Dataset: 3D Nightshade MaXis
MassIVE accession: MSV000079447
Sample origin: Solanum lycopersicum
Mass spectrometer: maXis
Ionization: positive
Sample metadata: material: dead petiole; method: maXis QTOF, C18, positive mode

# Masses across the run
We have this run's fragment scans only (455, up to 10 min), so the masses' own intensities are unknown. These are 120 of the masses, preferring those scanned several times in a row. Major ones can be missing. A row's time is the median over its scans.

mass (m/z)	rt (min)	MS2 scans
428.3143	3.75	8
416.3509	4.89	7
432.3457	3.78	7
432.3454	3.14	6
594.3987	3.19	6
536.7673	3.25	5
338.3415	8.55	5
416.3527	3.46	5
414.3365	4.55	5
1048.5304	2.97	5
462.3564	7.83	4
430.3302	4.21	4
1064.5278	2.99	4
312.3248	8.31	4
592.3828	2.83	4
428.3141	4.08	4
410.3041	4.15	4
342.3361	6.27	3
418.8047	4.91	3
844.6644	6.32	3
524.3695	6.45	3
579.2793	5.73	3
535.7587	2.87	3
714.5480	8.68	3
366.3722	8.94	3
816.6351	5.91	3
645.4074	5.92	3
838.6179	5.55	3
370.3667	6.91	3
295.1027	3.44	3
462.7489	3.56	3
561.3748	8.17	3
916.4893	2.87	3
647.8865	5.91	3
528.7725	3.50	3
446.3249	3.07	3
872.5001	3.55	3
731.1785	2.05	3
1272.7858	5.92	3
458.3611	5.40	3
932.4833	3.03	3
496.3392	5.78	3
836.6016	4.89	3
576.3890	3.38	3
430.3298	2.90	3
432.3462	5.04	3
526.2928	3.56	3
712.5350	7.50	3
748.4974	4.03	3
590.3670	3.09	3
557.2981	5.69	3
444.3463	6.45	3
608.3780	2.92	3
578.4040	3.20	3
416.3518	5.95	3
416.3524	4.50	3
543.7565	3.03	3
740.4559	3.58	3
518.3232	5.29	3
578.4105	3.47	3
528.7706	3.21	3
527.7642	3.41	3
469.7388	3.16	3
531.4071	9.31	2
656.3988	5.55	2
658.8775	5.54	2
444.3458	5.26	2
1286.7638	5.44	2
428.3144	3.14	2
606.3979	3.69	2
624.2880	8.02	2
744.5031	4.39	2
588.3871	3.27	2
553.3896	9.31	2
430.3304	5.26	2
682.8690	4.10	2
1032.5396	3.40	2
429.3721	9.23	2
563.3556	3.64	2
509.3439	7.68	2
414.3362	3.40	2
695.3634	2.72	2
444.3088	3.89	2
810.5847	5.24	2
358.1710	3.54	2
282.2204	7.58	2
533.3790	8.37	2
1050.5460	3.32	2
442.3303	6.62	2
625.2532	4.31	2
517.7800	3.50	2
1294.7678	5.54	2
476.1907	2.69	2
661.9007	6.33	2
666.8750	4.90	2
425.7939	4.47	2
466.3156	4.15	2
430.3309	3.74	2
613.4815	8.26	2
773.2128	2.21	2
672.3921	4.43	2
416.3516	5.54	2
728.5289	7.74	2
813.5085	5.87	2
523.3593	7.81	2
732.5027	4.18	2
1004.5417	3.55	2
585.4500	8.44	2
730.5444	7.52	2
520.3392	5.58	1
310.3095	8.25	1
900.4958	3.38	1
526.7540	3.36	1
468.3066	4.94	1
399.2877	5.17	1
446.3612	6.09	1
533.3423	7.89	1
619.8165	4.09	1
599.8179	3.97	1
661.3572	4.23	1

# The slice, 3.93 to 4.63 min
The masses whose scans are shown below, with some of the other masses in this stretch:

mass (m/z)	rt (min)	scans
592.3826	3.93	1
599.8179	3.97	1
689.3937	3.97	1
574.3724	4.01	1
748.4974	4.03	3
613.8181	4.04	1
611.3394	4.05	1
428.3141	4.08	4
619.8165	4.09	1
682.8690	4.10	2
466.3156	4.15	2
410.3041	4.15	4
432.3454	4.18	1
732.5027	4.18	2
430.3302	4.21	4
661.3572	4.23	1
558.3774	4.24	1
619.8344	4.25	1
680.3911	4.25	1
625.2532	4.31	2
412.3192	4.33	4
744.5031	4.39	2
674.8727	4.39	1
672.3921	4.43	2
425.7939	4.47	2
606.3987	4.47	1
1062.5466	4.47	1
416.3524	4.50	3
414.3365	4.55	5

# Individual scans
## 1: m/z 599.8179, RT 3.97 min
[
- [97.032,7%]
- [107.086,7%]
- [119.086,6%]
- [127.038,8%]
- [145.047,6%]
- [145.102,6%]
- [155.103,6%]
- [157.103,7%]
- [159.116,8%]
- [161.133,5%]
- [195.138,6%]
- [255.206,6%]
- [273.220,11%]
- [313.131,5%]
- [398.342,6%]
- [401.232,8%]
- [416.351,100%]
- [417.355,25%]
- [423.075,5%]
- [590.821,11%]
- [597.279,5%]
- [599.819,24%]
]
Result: By mass alone: 145.102 C11H13+, 119.086 C9H11+, 107.086 C8H11+. No formula scored well. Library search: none.

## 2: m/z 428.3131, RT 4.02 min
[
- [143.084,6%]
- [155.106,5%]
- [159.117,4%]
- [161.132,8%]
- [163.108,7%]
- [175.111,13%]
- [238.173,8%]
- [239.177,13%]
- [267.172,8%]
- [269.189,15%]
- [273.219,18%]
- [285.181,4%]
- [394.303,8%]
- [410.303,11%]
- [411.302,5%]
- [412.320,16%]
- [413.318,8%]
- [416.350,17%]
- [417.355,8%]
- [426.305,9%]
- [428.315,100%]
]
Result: The ion is C27H42NO3+. This scan alone may not settle the call.

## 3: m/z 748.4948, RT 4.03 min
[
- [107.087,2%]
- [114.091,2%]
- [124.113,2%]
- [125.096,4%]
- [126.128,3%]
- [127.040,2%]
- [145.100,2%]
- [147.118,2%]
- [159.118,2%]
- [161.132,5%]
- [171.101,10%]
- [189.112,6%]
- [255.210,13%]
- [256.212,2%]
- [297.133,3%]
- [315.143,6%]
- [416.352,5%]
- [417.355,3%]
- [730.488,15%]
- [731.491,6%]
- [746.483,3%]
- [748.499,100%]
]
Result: Tentative composition C42H70NO10+. Estimated probability 0.70.
Fragment ions:
748.499 = C42H70NO10+ precursor
730.488 = C42H68NO9+ loss of H2O
417.355 = C24H49O5+
416.352 = C27H46NO2+
315.143 = C15H23O7+
297.133 = C15H21O6+
189.112 = C9H17O4+
171.101 = C9H15O3+
159.118 = C12H15+
145.100 = C11H13+
127.040 = C6H7O3+
126.128 = C8H16N+
125.096 = C8H13O+
124.113 = C8H14N+
114.091 = C6H12NO+

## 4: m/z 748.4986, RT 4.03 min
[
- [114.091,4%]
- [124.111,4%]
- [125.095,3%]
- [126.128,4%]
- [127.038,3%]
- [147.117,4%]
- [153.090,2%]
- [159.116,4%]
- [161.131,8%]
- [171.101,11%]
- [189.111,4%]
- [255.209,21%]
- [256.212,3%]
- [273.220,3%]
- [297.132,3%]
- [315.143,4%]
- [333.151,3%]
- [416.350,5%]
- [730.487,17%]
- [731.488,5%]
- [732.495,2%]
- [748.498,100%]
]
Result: Tentative composition C42H70NO10+. Estimated probability 0.70.
Fragment ions:
748.498 = C42H70NO10+ precursor
730.487 = C42H68NO9+ loss of H2O
416.350 = C27H46NO2+
315.143 = C15H23O7+
297.132 = C15H21O6+
273.220 = C19H29O+
189.111 = C9H17O4+
171.101 = C9H15O3+
159.116 = C12H15+
153.090 = C9H13O2+
127.038 = C6H7O3+
126.128 = C8H16N+
125.095 = C8H13O+
124.111 = C8H14N+
114.091 = C6H12NO+

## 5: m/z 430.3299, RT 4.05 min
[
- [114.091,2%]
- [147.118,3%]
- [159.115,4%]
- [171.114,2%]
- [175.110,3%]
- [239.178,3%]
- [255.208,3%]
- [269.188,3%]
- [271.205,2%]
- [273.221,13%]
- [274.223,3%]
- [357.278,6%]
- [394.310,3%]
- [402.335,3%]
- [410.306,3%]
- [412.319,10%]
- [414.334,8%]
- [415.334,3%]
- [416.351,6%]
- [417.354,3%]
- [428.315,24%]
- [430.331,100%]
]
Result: The ion is C27H44NO3+.

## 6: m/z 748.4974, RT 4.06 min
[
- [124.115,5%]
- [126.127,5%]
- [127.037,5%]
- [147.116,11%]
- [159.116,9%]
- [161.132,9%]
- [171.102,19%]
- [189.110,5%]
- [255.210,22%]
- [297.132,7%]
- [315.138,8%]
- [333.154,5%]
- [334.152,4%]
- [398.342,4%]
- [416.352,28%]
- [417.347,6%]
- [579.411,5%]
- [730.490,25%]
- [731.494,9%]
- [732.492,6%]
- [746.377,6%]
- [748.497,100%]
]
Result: Tentative composition C42H70NO10+. Estimated probability 0.70.
Fragment ions:
748.497 = C42H70NO10+ precursor
730.490 = C42H68NO9+ loss of H2O
579.411 = C30H59O10+ loss of C12H11N
416.352 = C27H46NO2+
398.342 = C27H44NO+
334.152 = C14H24NO8+
333.154 = C15H25O8+
315.138 = C22H19O2+
297.132 = C15H21O6+
171.102 = C9H15O3+
159.116 = C12H15+
127.037 = C6H7O3+
126.127 = C8H16N+

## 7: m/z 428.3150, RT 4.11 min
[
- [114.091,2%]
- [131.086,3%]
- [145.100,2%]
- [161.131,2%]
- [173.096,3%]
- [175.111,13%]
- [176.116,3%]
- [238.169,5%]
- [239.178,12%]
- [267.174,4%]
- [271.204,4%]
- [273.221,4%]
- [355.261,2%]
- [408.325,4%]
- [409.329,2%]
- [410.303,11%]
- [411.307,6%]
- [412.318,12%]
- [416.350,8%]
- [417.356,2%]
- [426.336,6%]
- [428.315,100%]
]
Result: The ion is C27H42NO3+. Estimated probability 0.99. Likely class: Steroids and steroid derivatives.
Fragment ions:
428.315 = C27H42NO3+ precursor
410.303 = C27H40NO2+ loss of H2O
355.261 = C24H35O2+ loss of C3H7NO
273.221 = C19H29O+ loss of C8H13NO2
271.204 = C19H27O+ loss of C8H15NO2
267.174 = C19H23O+ loss of C8H19NO2
239.178 = C18H23+ loss of C9H19NO3
175.111 = C12H15O+
173.096 = C12H13O+
145.100 = C11H13+
131.086 = C10H11+
114.091 = C6H12NO+

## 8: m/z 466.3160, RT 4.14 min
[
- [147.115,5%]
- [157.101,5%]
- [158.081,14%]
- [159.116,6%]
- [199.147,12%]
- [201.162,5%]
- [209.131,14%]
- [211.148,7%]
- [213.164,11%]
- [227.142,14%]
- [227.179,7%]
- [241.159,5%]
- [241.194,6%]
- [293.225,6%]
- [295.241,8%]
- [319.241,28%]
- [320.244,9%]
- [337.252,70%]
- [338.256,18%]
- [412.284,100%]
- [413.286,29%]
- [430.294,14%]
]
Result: [M+H]+ of C26H43NO6. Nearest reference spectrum glycocholic acid, CC(CCC(=O)NCC(=O)O)C1CCC2C3C(O)CC4CC(O)CCC4(C)C3CC(O)C12C; the fit is partial, so an isomer is as likely. Ambiguous: glycohyocholic acid (CC(CCC(=O)NCC(=O)O)C1CCC2C3C(O)C(O)C4CC(O)CCC4(C)C3CCC12C) fits too. Belongs to Steroids and steroid derivatives.
Fragment ions:
430.294 = C26H40NO4+ loss of 2 H2O
412.284 = C26H38NO3+ loss of 3 H2O
337.252 = C24H33O+
319.241 = C24H31+
241.194 = C18H25+
241.159 = C17H21O+
227.179 = C17H23+
227.142 = C16H19O+
213.164 = C16H21+
211.148 = C16H19+
209.131 = C16H17+
199.147 = C15H19+
159.116 = C12H15+
158.081 = C7H12NO3+
157.101 = C12H13+

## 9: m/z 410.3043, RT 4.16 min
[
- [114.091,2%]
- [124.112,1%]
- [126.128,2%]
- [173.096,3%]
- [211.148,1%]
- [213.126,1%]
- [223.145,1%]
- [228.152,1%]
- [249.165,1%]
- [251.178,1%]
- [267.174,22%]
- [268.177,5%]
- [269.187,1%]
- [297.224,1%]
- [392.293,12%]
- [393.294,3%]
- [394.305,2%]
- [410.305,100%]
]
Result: The ion is C27H40NO2+. Estimated probability 0.99. Likely class: Steroids and steroid derivatives.
Fragment ions:
410.305 = C27H40NO2+ precursor
392.293 = C27H38NO+ loss of H2O
267.174 = C19H23O+ loss of C8H17NO
251.178 = C19H23+ loss of C8H17NO2
249.165 = C19H21+ loss of C8H19NO2
213.126 = C15H17O+ loss of C12H23NO
211.148 = C16H19+ loss of C11H21NO2
173.096 = C12H13O+
126.128 = C8H16N+
124.112 = C8H14N+
114.091 = C6H12NO+

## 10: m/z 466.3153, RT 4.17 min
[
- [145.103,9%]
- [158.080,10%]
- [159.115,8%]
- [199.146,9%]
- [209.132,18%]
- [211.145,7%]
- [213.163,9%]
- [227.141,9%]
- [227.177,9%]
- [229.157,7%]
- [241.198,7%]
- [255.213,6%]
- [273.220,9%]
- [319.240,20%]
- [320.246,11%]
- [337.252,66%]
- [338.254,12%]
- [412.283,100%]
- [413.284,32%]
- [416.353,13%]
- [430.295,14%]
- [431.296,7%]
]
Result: Likely glycocholic acid, CC(CCC(=O)NCC(=O)O)C1CCC2C3C(O)CC4CC(O)CCC4(C)C3CC(O)C12C (C26H43NO6, [M+H]+). Estimated probability 0.86.
Structure candidates for C26H43NO6 [M+H]+, most likely first:
glycocholic acid, CC(CCC(=O)NCC(=O)O)C1CCC2C3C(O)CC4CC(O)CCC4(C)C3CC(O)C12C (86%)
something else (14%)
Fragment ions:
430.295 = C26H40NO4+ loss of 2 H2O
412.283 = C26H38NO3+ loss of 3 H2O
337.252 = C24H33O+
319.240 = C24H31+
273.220 = C19H29O+ loss of C7H15NO5
229.157 = C16H21O+
213.163 = C16H21+
209.132 = C16H17+
199.146 = C15H19+
159.115 = C12H15+
158.080 = C7H12NO3+ (piece *C(C)CCC(=O)NCC(=O)O)

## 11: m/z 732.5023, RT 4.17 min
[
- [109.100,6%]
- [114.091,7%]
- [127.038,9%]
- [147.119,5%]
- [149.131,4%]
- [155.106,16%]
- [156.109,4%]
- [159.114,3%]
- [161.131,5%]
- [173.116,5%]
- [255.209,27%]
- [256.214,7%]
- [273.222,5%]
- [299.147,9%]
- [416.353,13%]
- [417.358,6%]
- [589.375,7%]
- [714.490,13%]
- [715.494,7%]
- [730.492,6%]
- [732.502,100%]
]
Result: Tentative composition C42H70NO9+. Estimated probability 0.67.
Fragment ions:
732.502 = C42H70NO9+ precursor
714.490 = C42H68NO8+ loss of H2O
589.375 = C34H53O8+ loss of C8H17NO
416.353 = C27H46NO2+
299.147 = C15H23O6+
273.222 = C19H29O+
173.116 = C9H17O3+
155.106 = C9H15O2+
149.131 = C11H17+
127.038 = C6H7O3+
114.091 = C6H12NO+
109.100 = C8H13+

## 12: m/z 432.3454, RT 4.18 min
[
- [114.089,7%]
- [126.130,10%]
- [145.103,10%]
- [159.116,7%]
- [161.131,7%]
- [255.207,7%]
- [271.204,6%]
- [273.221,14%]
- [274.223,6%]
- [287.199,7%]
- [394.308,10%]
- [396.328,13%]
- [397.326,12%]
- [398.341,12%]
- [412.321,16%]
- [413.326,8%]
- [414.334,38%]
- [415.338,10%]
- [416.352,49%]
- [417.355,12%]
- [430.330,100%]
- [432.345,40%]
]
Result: Ion C27H46NO3+, likely [M+H]+ of C27H45NO3; structure open.

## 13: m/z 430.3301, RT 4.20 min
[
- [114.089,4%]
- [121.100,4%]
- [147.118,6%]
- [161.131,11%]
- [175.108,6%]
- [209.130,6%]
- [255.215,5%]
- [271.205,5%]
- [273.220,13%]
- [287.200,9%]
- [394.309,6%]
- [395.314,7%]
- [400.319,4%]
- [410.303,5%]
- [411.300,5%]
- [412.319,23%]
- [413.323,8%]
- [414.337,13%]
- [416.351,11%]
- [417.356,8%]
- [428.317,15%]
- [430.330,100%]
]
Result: The ion is C27H44NO3+.

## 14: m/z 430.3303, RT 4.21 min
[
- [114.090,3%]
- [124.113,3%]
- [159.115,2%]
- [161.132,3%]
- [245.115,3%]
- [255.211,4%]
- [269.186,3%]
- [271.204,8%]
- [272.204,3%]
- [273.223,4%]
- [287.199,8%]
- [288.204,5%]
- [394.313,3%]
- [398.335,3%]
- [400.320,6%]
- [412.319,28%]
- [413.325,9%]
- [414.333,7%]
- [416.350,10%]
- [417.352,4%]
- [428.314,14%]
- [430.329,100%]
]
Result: Ion C27H44NO3+, likely [M+H]+ of C27H43NO3; structure open.

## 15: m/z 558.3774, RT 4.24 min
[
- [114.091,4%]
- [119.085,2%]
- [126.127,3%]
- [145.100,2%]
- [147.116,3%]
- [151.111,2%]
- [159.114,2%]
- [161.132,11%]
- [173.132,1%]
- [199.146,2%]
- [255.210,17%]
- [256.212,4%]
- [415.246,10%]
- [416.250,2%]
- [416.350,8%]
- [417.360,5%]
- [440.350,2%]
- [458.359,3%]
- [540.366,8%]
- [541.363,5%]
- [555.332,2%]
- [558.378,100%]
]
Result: Ion C33H52NO6+, likely [M+H]+ of C33H51NO6; structure open. Estimated probability 0.97.
Fragment ions:
558.378 = C33H52NO6+ precursor
540.366 = C33H50NO5+ loss of H2O
440.350 = C29H46NO2+ loss of C4H6O4
416.350 = C27H46NO2+ loss of C6H6O4
415.246 = C25H35O5+ loss of C8H17NO
173.132 = C13H17+
151.111 = C10H15O+
145.100 = C11H13+
126.127 = C8H16N+
119.085 = C9H11+
114.091 = C6H12NO+

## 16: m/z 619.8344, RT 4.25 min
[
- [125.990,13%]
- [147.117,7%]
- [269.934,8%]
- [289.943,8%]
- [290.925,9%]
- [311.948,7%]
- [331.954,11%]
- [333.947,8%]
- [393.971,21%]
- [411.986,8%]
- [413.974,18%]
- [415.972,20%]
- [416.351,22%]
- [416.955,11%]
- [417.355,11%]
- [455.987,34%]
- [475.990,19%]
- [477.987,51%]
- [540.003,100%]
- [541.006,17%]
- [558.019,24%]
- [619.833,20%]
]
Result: Reads as inorganic or metal-containing ion. Estimated probability 0.80.

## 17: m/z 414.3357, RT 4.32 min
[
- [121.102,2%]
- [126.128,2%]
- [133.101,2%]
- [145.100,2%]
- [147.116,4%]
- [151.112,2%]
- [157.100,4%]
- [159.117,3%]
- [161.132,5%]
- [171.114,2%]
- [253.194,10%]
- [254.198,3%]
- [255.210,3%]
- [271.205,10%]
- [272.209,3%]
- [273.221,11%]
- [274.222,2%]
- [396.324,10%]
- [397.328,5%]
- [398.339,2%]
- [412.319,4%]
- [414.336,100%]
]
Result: [M+H]+ of C27H43NO2; best candidate, uncertain: Solasodine, CC1CCC2(NC1)OC1CC3C4CC=C5CC(O)CCC5(C)C4CCC3(C)C1C2C. Estimated probability 0.70. Likely class: Steroids and steroid derivatives.
Structure candidates for C27H43NO2 [M+H]+, most likely first:
Solasodine, CC1CCC2(NC1)OC1CC3C4CC=C5CC(O)CCC5(C)C4CCC3(C)C1C2C (70%)
CC1=C(CCC(C)CN)OC2CC3C4CC=C5CC(O)CCC5(C)C4CCC3(C)C12 (5%)
CC1CCC2(NC1)OC1CC3C4CC=C5CC(O)CCC5(C)C4CCC3C1(C)C2C (3%)
CC1CCC2(NC1)OC1CC3C4CCC5CCC=C(O)C5(C)C4CCC3(C)C1C2C (3%)
something else (19%)
Fragment ions:
414.336 = C27H44NO2+ precursor
396.324 = C27H42NO+ loss of H2O
273.221 = C19H29O+ loss of C8H15NO
271.205 = C19H27O+ loss of C8H17NO
253.194 = C19H25+ loss of C8H19NO2
159.117 = C12H15+
157.100 = C12H13+
151.112 = C10H15O+
145.100 = C11H13+
133.101 = C10H13+
126.128 = C8H16N+
121.102 = C9H13+

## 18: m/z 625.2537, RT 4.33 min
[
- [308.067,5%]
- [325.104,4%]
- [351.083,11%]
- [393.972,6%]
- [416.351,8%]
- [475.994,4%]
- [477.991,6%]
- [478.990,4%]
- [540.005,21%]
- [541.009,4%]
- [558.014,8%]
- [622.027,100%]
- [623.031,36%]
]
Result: Tentative composition C36H37N2O8+. Much of the strong signal is not assigned to this ion.

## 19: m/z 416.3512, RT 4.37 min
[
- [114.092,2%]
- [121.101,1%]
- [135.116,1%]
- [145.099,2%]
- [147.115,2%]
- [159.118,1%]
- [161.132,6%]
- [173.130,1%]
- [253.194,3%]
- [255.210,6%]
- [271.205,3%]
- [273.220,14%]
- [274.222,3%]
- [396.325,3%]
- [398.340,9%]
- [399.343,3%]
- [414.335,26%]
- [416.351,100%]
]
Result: The ion is C27H46NO2+. Estimated probability 1.00. Likely class: Steroids and steroid derivatives.
Fragment ions:
416.351 = C27H46NO2+ precursor
398.340 = C27H44NO+ loss of H2O
273.220 = C19H29O+ loss of C8H17NO
271.205 = C19H27O+ loss of C8H19NO
135.116 = C10H15+
121.101 = C9H13+
114.092 = C6H12NO+

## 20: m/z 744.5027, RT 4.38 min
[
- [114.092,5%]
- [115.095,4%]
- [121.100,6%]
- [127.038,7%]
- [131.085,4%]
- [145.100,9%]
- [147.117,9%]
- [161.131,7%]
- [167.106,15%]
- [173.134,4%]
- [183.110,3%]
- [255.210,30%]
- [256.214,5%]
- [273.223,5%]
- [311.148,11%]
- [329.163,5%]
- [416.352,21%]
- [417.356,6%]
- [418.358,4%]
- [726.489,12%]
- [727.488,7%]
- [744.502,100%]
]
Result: Precursor loses H2O to 726.489. By mass alone: 114.092 C6H12NO+. Ranked ion formulas (unconfirmed): C38H75NNaO9S+, score 0.09. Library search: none.

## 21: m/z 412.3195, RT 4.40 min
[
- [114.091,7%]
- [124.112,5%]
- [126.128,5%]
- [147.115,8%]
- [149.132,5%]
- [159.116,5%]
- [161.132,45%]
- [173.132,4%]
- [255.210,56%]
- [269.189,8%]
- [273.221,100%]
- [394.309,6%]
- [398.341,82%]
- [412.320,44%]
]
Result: The ion is C27H42NO2+. Estimated probability 0.92. Likely class: Steroids and steroid derivatives.
Fragment ions:
412.320 = C27H42NO2+ precursor
394.309 = C27H40NO+ loss of H2O
273.221 = C19H29O+ loss of C8H13NO
269.189 = C19H25O+ loss of C8H17NO
173.132 = C13H17+
159.116 = C12H15+
149.132 = C11H17+
126.128 = C8H16N+
124.112 = C8H14N+
114.091 = C6H12NO+

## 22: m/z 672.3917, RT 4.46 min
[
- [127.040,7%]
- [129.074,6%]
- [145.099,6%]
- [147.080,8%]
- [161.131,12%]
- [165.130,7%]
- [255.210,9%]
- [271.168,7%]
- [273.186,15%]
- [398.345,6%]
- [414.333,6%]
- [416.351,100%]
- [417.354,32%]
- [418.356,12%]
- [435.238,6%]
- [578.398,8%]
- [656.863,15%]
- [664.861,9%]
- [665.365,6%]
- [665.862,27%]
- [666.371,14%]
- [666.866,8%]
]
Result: No formula scored well. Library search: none.

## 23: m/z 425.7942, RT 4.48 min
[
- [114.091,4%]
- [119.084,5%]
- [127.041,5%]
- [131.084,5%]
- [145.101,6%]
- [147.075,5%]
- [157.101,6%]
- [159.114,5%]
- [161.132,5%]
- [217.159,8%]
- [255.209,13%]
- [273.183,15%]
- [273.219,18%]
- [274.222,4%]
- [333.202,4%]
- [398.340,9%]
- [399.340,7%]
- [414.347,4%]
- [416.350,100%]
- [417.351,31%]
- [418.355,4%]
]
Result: By mass alone: 157.101 C12H13+, 145.101 C11H13+. No formula scored well. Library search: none.

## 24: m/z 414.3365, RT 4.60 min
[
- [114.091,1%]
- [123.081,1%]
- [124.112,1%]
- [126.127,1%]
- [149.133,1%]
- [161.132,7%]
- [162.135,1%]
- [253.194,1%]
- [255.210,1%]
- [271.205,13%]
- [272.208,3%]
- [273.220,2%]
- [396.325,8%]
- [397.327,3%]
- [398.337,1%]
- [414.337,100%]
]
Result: [M+H]+ of C27H43NO2; best candidate, uncertain: Solasodine, CC1CCC2(NC1)OC1CC3C4CC=C5CC(O)CCC5(C)C4CCC3(C)C1C2C. Estimated probability 0.60. Likely class: Steroids and steroid derivatives.
Structure candidates for C27H43NO2 [M+H]+, most likely first:
Solasodine, CC1CCC2(NC1)OC1CC3C4CC=C5CC(O)CCC5(C)C4CCC3(C)C1C2C (60%)
CC1CCC2(NC1)OC1CC3C4CCC5CCC=C(O)C5(C)C4CCC3(C)C1C2C (6%)
something else (34%)
Fragment ions:
414.337 = C27H44NO2+ precursor
396.325 = C27H42NO+ loss of H2O
273.220 = C19H29O+ loss of C8H15NO
271.205 = C19H27O+ loss of C8H17NO
253.194 = C19H25+ loss of C8H19NO2
149.133 = C11H17+
126.127 = C8H16N+
124.112 = C8H14N+
123.081 = C8H11O+
114.091 = C6H12NO+

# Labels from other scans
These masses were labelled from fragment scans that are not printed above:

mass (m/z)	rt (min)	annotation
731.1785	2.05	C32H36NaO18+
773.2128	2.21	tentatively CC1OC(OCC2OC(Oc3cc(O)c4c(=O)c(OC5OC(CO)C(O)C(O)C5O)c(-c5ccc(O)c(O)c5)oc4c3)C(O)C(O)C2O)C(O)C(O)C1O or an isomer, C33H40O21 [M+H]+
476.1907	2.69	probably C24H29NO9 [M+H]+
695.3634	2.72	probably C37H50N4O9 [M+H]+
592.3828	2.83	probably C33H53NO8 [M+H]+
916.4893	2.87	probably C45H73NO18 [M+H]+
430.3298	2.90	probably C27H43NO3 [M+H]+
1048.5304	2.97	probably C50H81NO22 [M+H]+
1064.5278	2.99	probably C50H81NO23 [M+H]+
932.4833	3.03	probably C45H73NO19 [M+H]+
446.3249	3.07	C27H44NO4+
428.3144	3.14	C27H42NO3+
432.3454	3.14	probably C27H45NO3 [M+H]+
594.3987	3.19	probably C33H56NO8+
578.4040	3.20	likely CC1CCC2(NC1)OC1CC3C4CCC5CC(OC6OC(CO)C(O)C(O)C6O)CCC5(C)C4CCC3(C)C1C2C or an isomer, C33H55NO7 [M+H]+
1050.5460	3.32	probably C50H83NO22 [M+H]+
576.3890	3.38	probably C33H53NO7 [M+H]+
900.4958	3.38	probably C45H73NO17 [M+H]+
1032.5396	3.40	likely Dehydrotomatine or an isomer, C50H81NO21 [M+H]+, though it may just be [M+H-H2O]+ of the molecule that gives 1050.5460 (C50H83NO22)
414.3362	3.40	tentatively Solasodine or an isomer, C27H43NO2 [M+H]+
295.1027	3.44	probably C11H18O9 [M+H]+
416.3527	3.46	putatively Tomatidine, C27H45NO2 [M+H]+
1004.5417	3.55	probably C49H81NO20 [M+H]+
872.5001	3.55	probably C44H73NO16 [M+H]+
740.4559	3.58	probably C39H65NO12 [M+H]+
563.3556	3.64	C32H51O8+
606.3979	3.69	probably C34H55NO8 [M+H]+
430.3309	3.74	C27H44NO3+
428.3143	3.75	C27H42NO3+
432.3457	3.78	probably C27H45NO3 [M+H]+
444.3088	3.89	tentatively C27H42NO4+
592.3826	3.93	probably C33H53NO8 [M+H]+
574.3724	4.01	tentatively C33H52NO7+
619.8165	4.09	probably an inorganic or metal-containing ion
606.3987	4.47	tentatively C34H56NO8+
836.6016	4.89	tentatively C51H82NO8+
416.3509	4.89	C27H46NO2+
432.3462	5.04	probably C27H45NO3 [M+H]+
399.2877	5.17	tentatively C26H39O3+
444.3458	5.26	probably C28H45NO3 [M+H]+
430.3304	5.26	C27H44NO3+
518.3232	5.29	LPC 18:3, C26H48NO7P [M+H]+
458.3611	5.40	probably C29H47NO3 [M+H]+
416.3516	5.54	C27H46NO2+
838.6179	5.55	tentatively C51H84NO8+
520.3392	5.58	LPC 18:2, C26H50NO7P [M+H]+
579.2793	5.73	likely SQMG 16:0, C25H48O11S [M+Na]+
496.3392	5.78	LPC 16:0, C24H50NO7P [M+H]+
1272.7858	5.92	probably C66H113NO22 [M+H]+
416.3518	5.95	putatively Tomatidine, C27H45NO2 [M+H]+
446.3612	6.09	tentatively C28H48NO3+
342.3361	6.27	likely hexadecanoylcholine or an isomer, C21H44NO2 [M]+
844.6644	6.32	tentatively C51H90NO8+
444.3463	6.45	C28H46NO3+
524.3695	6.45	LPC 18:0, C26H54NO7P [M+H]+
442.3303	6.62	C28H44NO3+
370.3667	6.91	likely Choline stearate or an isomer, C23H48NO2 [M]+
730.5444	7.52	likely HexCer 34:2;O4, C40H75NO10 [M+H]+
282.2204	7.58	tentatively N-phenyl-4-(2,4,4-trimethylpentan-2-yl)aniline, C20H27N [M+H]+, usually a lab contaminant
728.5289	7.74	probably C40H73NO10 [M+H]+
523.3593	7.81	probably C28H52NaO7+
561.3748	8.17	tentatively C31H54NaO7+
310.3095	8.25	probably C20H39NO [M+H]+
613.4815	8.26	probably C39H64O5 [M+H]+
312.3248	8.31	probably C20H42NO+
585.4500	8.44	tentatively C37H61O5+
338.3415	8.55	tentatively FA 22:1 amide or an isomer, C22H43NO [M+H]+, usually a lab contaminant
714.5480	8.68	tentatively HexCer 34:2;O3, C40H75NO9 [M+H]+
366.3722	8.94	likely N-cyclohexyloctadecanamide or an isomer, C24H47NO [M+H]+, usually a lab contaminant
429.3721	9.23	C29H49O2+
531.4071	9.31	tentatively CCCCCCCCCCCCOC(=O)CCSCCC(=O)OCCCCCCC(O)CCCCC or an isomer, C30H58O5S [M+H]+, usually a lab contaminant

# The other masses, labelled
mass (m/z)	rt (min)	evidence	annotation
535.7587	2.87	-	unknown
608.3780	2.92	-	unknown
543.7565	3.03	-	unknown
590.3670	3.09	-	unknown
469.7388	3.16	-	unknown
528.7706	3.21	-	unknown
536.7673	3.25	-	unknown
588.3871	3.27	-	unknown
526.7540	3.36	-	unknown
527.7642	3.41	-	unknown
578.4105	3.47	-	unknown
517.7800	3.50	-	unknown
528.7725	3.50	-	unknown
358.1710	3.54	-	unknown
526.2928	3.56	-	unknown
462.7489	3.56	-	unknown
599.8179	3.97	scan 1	unknown
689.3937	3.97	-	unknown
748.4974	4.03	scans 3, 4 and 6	tentatively C42H70NO10+
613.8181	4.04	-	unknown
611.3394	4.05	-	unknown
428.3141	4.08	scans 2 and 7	probably C27H42NO3+
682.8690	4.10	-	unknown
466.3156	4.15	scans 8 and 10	likely glycocholic acid, C26H43NO6 [M+H]+
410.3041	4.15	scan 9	C27H40NO2+
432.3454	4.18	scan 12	probably C27H45NO3 [M+H]+
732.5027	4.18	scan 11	tentatively C42H70NO9+
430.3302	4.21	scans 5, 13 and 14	probably C27H43NO3 [M+H]+
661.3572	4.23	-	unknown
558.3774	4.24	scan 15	probably C33H51NO6 [M+H]+
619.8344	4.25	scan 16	probably an inorganic or metal-containing ion
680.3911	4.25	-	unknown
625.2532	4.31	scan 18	tentatively C36H37N2O8+ (the spectrum may be mixed)
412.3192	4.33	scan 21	C27H42NO2+
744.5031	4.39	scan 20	unknown
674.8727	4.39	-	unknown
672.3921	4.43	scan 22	unknown
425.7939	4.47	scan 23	unknown
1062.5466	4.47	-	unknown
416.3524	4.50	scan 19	C27H46NO2+
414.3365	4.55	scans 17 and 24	tentatively Solasodine, C27H43NO2 [M+H]+
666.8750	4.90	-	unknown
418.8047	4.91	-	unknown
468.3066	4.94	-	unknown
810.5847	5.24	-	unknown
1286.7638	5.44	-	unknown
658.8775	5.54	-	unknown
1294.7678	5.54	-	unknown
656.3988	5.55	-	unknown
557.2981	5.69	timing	probably [M+H]+ of the molecule that gives 579.2793 (likely SQMG 16:0)
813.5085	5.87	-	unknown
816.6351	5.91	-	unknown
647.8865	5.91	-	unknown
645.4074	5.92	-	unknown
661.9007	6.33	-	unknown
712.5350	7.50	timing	probably [M+H-H2O]+ of the molecule that gives 730.5444 (likely HexCer 34:2;O4)
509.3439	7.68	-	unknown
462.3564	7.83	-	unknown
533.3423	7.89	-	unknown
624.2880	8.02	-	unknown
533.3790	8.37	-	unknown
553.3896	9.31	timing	probably [M+Na]+ of the molecule that gives 531.4071 (tentatively CCCCCCCCCCCCOC(=O)CCSCCC(=O)OCCCCCCC(O)CCCCC or an isomer), usually a lab contaminant

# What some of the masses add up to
- At 5.73 min, 2 masses probably come from one molecule, likely SQMG 16:0 (C25H48O11S): 579.2793 [M+Na]+ and 557.2981 [M+H]+.
- At 7.52 min, 2 masses probably come from one molecule, likely HexCer 34:2;O4 (C40H75NO10): 730.5444 [M+H]+ and 712.5350 [M+H-H2O]+.
- At 9.31 min, 2 masses probably come from one molecule, tentatively CCCCCCCCCCCCOC(=O)CCSCCC(=O)OCCCCCCC(O)CCCCC or an isomer (C30H58O5S), usually a lab contaminant: 531.4071 [M+H]+ and 553.3896 [M+Na]+.